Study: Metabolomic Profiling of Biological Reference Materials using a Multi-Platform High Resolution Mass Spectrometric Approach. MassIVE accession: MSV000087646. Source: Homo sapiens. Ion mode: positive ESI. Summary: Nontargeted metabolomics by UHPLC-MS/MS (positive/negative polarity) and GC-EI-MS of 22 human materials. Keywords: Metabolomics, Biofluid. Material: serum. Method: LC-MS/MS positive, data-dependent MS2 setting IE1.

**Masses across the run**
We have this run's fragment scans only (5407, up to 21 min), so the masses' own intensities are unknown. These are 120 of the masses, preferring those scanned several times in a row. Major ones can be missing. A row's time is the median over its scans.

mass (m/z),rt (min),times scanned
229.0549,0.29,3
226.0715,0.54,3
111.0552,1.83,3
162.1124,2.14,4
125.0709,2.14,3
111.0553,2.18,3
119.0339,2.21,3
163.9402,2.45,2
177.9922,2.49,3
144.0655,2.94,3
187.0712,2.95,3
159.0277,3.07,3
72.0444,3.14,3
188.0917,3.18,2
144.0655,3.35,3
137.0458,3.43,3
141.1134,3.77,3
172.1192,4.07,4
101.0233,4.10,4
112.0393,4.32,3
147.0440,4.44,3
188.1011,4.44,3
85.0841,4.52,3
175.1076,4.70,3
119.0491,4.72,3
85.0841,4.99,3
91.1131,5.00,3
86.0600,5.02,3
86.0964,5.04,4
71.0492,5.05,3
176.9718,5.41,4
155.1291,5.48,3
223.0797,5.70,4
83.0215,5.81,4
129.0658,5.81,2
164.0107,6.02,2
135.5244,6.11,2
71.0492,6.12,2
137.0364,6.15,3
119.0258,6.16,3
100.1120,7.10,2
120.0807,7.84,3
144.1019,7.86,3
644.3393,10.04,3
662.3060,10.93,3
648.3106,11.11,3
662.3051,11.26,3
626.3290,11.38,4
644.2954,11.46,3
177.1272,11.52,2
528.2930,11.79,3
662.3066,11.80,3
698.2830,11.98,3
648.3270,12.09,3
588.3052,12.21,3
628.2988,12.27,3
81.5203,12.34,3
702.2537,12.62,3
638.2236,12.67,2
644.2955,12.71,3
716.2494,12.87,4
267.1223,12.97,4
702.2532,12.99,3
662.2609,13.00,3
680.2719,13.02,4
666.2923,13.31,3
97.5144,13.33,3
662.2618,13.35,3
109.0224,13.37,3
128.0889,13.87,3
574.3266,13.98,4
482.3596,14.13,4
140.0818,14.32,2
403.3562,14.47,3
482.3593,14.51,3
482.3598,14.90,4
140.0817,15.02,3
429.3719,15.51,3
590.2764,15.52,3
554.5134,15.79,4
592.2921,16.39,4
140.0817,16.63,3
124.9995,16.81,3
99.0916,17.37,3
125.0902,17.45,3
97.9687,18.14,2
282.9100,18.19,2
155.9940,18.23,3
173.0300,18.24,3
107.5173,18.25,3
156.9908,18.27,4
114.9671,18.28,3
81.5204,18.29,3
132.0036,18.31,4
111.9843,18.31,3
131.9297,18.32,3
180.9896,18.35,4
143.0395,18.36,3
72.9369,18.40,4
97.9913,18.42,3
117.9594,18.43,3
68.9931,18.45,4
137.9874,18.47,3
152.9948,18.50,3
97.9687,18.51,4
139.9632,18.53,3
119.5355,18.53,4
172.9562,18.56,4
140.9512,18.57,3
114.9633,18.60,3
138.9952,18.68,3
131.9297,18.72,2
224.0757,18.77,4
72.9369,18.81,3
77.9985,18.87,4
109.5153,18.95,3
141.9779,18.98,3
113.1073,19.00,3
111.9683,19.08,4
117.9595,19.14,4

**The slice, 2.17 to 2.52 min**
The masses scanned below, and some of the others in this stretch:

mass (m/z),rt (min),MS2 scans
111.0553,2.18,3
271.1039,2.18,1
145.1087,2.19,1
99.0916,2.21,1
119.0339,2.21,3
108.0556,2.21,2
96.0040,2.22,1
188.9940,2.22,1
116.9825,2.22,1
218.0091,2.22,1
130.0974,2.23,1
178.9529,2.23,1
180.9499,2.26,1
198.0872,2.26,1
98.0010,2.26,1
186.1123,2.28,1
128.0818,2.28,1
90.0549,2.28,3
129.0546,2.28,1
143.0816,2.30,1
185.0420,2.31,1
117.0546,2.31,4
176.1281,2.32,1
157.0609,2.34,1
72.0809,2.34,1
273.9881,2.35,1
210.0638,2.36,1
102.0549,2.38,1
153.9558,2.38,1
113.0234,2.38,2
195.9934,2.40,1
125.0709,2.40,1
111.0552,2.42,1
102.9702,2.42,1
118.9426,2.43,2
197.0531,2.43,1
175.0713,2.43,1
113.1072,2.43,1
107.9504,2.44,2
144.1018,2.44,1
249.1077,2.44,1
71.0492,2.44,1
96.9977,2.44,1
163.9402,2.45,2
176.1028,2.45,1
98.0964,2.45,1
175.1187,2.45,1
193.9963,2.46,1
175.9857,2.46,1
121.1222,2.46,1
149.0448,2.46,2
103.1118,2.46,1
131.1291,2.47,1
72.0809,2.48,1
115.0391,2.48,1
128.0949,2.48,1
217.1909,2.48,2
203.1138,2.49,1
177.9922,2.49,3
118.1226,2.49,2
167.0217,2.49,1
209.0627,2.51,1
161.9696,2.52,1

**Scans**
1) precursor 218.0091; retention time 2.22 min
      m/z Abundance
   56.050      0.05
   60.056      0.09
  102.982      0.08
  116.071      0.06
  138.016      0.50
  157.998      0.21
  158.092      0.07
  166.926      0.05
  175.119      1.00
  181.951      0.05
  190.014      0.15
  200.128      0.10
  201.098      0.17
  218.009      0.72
The ion is C5H9NNaO5S+. A better scan would help confirm this.

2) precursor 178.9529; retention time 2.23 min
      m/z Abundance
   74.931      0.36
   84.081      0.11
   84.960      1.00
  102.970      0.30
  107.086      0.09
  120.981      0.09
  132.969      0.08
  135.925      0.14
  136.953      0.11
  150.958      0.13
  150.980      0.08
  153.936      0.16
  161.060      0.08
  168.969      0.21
Reads as inorganic or metal-containing ion. Estimated probability 0.80.

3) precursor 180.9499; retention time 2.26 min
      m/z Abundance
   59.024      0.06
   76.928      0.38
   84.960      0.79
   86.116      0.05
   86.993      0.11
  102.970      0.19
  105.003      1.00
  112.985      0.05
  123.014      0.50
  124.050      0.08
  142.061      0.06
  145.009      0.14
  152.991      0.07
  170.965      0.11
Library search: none. Formula: undetermined.

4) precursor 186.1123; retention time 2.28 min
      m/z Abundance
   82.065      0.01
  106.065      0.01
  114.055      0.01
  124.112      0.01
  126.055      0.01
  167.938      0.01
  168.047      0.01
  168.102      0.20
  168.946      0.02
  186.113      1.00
Likely Ecgonine, CN1C2CCC1C(C(=O)O)C(O)C2 (C9H15NO3, [M+H]+). Estimated probability 0.72.
Chance of each structure for C9H15NO3 [M+H]+: 0.72 Ecgonine, CN1C2CCC1C(C(=O)O)C(O)C2 | 0.28 other
Annotated peaks: 186.113: precursor | 168.102: C9H14NO2+ | 126.055: C6H8NO2+ | 124.112: C8H14N+ | 106.065: C7H8N+ | 82.065: C5H8N+

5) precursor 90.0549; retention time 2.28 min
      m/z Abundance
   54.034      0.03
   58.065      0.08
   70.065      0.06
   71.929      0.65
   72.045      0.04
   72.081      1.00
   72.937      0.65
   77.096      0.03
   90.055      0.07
Best ion formula, uncertain: C3H8NO2+. Much of the strong signal is not assigned to this ion.

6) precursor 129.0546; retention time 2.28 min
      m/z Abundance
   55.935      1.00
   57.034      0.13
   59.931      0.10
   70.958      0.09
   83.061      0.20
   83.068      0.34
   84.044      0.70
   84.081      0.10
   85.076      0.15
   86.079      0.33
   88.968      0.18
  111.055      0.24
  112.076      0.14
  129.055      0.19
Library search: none. Formula: undetermined. Small ions: 84.044 C4H6NO+, 83.061 C4H7N2+, 57.034 C3H5O+. Often a marker: 84.044 (glutamate or glutamine fragment); isomers are possible.

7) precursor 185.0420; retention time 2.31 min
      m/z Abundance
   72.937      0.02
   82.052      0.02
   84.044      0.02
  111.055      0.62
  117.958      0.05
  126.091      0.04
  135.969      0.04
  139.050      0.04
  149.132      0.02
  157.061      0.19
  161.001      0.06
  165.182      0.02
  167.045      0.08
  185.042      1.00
Best ion formula, uncertain: C6H10NaO5+. A better scan would help confirm this.

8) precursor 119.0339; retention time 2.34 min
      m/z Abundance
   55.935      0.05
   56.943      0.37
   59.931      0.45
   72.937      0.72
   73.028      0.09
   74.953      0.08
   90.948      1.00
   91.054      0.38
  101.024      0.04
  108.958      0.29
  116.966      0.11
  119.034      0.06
Ion C4H7O4+, likely [M+H]+ of C4H6O4; structure open. Much of the strong signal is not assigned to this ion.

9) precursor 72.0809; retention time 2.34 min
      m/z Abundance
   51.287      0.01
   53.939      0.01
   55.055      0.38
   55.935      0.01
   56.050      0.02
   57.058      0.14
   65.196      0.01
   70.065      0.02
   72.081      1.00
Ion C4H10N+, likely [M+H]+ of C4H9N; structure open. Estimated probability 0.91.
Chance of each structure: 0.37 Pyrrolidine, C1CCNC1 as [M+H]+ | 0.05 1-amino-2-methylpropan-2-ol, CC(C)(O)CN as [M+H-H2O]+ | 0.58 other
Annotated peaks: 72.081: precursor | 56.050: C3H6N+ | 55.055: C4H7+

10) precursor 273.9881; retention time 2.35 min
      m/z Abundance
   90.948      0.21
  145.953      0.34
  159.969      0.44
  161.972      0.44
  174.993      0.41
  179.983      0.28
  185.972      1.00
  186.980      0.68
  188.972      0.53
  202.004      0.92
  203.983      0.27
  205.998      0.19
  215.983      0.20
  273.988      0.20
Reads as inorganic or metal-containing ion. Estimated probability 0.65.

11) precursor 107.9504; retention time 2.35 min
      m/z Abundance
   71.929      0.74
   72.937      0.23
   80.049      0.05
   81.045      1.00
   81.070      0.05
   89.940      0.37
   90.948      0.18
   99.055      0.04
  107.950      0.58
Reads as inorganic or metal-containing ion. Estimated probability 0.80.

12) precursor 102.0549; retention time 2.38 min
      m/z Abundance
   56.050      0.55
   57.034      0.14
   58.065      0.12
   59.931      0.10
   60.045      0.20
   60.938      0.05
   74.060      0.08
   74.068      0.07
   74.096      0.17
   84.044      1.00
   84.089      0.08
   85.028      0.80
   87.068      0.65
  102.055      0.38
The ion is C4H8NO2+. A better scan would help confirm this. Estimated probability 0.98.
Chance of each structure: 0.21 .gamma.-Amino-.beta.-hydroxybutyric acid, NCC(O)CC(=O)O as [M+H-H2O]+ | 0.13 4-aminooxolan-2-one, NC1COC(=O)C1 as [M+H]+ | 0.05 beta-Homoserine, NC(CO)CC(=O)O as [M+H-H2O]+ | 0.61 other
Annotated peaks: 102.055: precursor | 85.028: C4H5O2+ | 84.044: C4H6NO+ | 74.060: C3H8NO+ | 60.045: C2H6NO+ | 58.065: C3H8N+ | 57.034: C3H5O+ | 56.050: C3H6N+

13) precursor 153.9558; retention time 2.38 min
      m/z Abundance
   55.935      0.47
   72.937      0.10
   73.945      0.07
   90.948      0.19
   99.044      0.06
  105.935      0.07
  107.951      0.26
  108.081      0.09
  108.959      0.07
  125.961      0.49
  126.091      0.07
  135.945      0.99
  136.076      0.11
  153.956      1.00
Reads as iron adduct ion (FeC2H5NO2Na+). Estimated probability 0.97.

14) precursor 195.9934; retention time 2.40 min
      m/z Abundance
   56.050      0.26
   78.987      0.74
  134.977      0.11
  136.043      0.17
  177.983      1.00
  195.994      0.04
Reads as inorganic or metal-containing ion. A better scan would help confirm this. Estimated probability 0.78.

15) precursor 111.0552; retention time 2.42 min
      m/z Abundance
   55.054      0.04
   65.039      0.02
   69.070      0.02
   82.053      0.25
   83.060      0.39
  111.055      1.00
Likely Imidazole-4-acetaldehyde, O=CCc1c[nH]cn1 (C5H6N2O, [M+H]+). Estimated probability 0.81.
Chance of each structure for C5H6N2O [M+H]+: 0.81 Imidazole-4-acetaldehyde, O=CCc1c[nH]cn1 | 0.19 other
Annotated peaks: 111.055: precursor | 83.060: C4H7N2+ | 55.054: C4H7+

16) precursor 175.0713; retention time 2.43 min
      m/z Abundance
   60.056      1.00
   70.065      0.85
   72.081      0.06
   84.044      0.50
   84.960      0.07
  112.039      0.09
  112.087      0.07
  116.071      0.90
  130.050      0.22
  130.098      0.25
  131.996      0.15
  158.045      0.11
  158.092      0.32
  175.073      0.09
The ion is C6H11N2O4+. A better scan would help confirm this. Estimated probability 0.95.
Annotated peaks: 175.073: precursor | 158.045: C6H8NO4+ | 130.050: C5H8NO3+ | 116.071: C5H10NO2+ | 112.039: C5H6NO2+ | 84.044: C4H6NO+ | 72.081: C4H10N+ | 70.065: C4H8N+

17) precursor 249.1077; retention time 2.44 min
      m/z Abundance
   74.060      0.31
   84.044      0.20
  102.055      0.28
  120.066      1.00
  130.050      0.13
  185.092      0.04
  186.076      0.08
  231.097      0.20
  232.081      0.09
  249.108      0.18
Likely gamma-glutamylthreonine, CC(O)C(NC(=O)CCC(N)C(=O)O)C(=O)O (C9H16N2O6, [M+H]+). Estimated probability 0.77.
Chance of each structure for C9H16N2O6 [M+H]+: 0.77 gamma-glutamylthreonine, CC(O)C(NC(=O)CCC(N)C(=O)O)C(=O)O | 0.23 other
Annotated peaks: 249.108: precursor | 232.081: C9H14NO6+ | 231.097: C9H15N2O5+ | 186.076: C8H12NO4+ | 185.092: C8H13N2O3+ | 130.050: C5H8NO3+ (*C(=O)CCC(N)C(=O)O) | 120.066: C4H10NO3+ (*NC(C(=O)O)C(C)O) | 102.055: C4H8NO2+ (*CCC(N)C(=O)O) | 84.044: C4H6NO+ | 74.060: C3H8NO+

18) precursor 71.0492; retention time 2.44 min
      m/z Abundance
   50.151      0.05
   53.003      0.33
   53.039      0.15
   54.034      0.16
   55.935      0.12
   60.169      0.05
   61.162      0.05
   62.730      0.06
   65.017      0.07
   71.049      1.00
Best ion formula, uncertain: C4H7O+.

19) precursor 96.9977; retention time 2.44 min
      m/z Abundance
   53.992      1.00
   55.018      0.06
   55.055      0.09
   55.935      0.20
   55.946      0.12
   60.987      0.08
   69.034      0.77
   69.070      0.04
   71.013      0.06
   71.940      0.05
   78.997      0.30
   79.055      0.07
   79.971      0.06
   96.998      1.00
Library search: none. Formula: undetermined. Mass differences fit HNCO to 53.992.

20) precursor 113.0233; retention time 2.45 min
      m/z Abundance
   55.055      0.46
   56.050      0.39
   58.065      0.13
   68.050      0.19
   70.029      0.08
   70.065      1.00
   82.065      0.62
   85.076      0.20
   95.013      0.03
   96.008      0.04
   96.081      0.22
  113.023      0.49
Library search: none. Formula: undetermined.

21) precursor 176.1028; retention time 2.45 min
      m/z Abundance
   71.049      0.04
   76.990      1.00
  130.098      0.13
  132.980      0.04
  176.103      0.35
The ion is C6H14N3O3+. Much of the strong signal is not assigned to this ion.

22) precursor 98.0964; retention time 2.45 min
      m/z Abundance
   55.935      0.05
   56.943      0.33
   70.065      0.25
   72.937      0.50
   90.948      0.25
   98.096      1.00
The ion is C6H12N+.

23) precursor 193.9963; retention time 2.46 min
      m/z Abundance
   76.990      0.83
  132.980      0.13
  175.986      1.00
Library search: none. Tentative formulas, best first: C4H5ClN3O4+ 0.39. Mass differences fit H2O to 175.986.

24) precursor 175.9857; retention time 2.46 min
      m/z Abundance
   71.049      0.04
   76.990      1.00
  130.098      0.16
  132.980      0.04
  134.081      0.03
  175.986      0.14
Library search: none. Tentative formulas, best first: C3H3N3O4P+ 0.14; C4H3ClN3O3+ 0.10.

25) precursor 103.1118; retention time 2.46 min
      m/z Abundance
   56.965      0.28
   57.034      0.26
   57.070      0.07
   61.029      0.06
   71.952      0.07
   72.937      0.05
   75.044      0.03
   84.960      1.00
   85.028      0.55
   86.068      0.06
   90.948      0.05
Ion C6H15O+, likely [M+H]+ of C6H14O; structure open. Much of the strong signal is not assigned to this ion.

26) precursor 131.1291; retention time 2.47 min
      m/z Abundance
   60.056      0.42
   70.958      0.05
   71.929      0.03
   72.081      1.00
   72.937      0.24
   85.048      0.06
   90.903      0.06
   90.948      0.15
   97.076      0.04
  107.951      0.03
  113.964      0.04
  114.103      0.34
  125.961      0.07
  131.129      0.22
[M+H]+ of C5H14N4; best candidate, uncertain: Agmatine, N=C(N)NCCCCN. Estimated probability 0.60. Likely class: Organonitrogen compounds. A better scan would help confirm this.
Chance of each structure for C5H14N4 [M+H]+: 0.60 Agmatine, N=C(N)NCCCCN | 0.40 other
Annotated peaks: 131.129: precursor | 114.103: C5H12N3+ | 72.081: C4H10N+

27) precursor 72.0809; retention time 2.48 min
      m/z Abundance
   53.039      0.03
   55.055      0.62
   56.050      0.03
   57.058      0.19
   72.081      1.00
Best ion formula, uncertain: C4H10N+. May be an in-source fragment. Estimated probability 0.87.
Annotated peaks: 72.081: precursor | 56.050: C3H6N+ | 55.055: C4H7+

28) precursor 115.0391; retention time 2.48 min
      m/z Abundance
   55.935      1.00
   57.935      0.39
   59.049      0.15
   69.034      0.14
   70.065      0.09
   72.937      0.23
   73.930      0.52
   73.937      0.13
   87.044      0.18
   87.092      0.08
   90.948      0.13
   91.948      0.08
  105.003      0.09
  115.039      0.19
Ion C5H7O3+, likely [M+H]+ of C5H6O3; structure open. Much of the strong signal is not assigned to this ion.

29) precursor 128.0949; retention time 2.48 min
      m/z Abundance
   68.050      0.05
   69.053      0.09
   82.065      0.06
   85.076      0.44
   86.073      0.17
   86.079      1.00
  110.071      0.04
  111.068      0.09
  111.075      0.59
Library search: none. Formula: undetermined. Small ions: 85.076 C4H9N2+, 82.065 C5H8N+, 68.050 C4H6N+.

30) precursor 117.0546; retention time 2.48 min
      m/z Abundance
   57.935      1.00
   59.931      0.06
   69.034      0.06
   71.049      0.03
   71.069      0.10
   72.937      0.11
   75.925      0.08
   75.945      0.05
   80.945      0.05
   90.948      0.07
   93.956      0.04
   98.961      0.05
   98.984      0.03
Ion C5H9O3+, likely [M+H]+ of C5H8O3; structure open.

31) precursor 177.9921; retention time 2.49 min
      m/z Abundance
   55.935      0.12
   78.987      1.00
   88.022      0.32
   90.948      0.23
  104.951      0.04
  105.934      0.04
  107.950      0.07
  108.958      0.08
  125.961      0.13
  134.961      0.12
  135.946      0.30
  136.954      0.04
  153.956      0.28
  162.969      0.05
Reads as inorganic or metal-containing ion. Estimated probability 0.80.

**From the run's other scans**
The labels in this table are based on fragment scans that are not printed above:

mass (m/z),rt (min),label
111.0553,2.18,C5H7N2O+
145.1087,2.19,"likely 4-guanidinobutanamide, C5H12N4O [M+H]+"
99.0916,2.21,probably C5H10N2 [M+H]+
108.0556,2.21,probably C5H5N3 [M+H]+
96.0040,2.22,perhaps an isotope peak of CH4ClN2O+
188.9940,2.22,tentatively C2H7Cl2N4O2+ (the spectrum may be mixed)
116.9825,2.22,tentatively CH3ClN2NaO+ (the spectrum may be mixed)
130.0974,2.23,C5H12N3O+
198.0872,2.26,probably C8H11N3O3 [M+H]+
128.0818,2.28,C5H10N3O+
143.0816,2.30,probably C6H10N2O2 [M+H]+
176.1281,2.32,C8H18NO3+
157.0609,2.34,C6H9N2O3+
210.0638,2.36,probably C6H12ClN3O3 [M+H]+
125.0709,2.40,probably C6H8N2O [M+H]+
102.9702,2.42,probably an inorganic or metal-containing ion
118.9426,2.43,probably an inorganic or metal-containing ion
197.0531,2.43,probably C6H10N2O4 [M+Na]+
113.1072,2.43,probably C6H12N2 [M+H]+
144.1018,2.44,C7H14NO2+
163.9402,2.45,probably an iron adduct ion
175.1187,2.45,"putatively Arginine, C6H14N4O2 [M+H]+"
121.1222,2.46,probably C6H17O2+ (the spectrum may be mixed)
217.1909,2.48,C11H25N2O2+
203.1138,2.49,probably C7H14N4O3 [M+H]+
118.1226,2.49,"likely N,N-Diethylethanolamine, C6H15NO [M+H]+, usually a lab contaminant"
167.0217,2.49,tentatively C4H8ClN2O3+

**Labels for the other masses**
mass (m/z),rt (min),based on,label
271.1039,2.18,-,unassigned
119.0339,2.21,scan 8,probably C4H6O4 [M+H]+ (the spectrum may be mixed)
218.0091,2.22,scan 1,probably C5H9NNaO5S+
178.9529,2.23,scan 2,probably an inorganic or metal-containing ion
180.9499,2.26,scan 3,unassigned
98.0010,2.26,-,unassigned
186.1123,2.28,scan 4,"likely Ecgonine, C9H15NO3 [M+H]+"
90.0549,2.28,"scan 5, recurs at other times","tentatively C3H8NO2+ (the spectrum may be mixed) (perhaps background, or a peak's tail)"
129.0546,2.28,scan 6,unassigned
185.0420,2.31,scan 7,tentatively C6H10NaO5+
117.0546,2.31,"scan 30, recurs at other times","probably C5H8O3 [M+H]+ (perhaps background, or a peak's tail)"
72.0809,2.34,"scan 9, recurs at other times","probably C4H9N [M+H]+ (perhaps background, or a peak's tail)"
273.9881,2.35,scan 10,probably an inorganic or metal-containing ion
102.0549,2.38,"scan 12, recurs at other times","probably C4H8NO2+ (perhaps background, or a peak's tail)"
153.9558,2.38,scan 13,probably an iron adduct ion
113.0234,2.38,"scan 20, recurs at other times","unassigned (perhaps background, or a peak's tail)"
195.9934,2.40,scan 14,probably an inorganic or metal-containing ion
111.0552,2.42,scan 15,"likely Imidazole-4-acetaldehyde, C5H6N2O [M+H]+"
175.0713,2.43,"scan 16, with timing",probably [M+H]+ of the molecule that gives 197.0531 (C6H10N2O4)
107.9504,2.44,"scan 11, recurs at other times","probably an inorganic or metal-containing ion (perhaps background, or a peak's tail)"
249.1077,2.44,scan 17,"likely gamma-glutamylthreonine, C9H16N2O6 [M+H]+"
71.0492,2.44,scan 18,tentatively C4H7O+
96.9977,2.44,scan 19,unassigned
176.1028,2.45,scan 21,probably C6H14N3O3+ (the spectrum may be mixed)
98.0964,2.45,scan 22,probably C6H12N+
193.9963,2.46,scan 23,unassigned
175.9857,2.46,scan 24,unassigned
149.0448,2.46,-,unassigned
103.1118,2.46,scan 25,probably C6H14O [M+H]+ (the spectrum may be mixed)
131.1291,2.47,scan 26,"tentatively Agmatine, C5H14N4 [M+H]+"
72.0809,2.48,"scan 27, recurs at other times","tentatively C4H10N+ (perhaps background, or a peak's tail)"
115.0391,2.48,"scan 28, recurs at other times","probably C5H6O3 [M+H]+ (the spectrum may be mixed) (perhaps background, or a peak's tail)"
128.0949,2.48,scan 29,unassigned
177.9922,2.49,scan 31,probably an inorganic or metal-containing ion
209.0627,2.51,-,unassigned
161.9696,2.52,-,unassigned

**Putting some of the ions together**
- At 2.43 min, 2 masses probably come from one molecule, C6H10N2O4: 197.0531 [M+Na]+ and 175.0713 [M+H]+.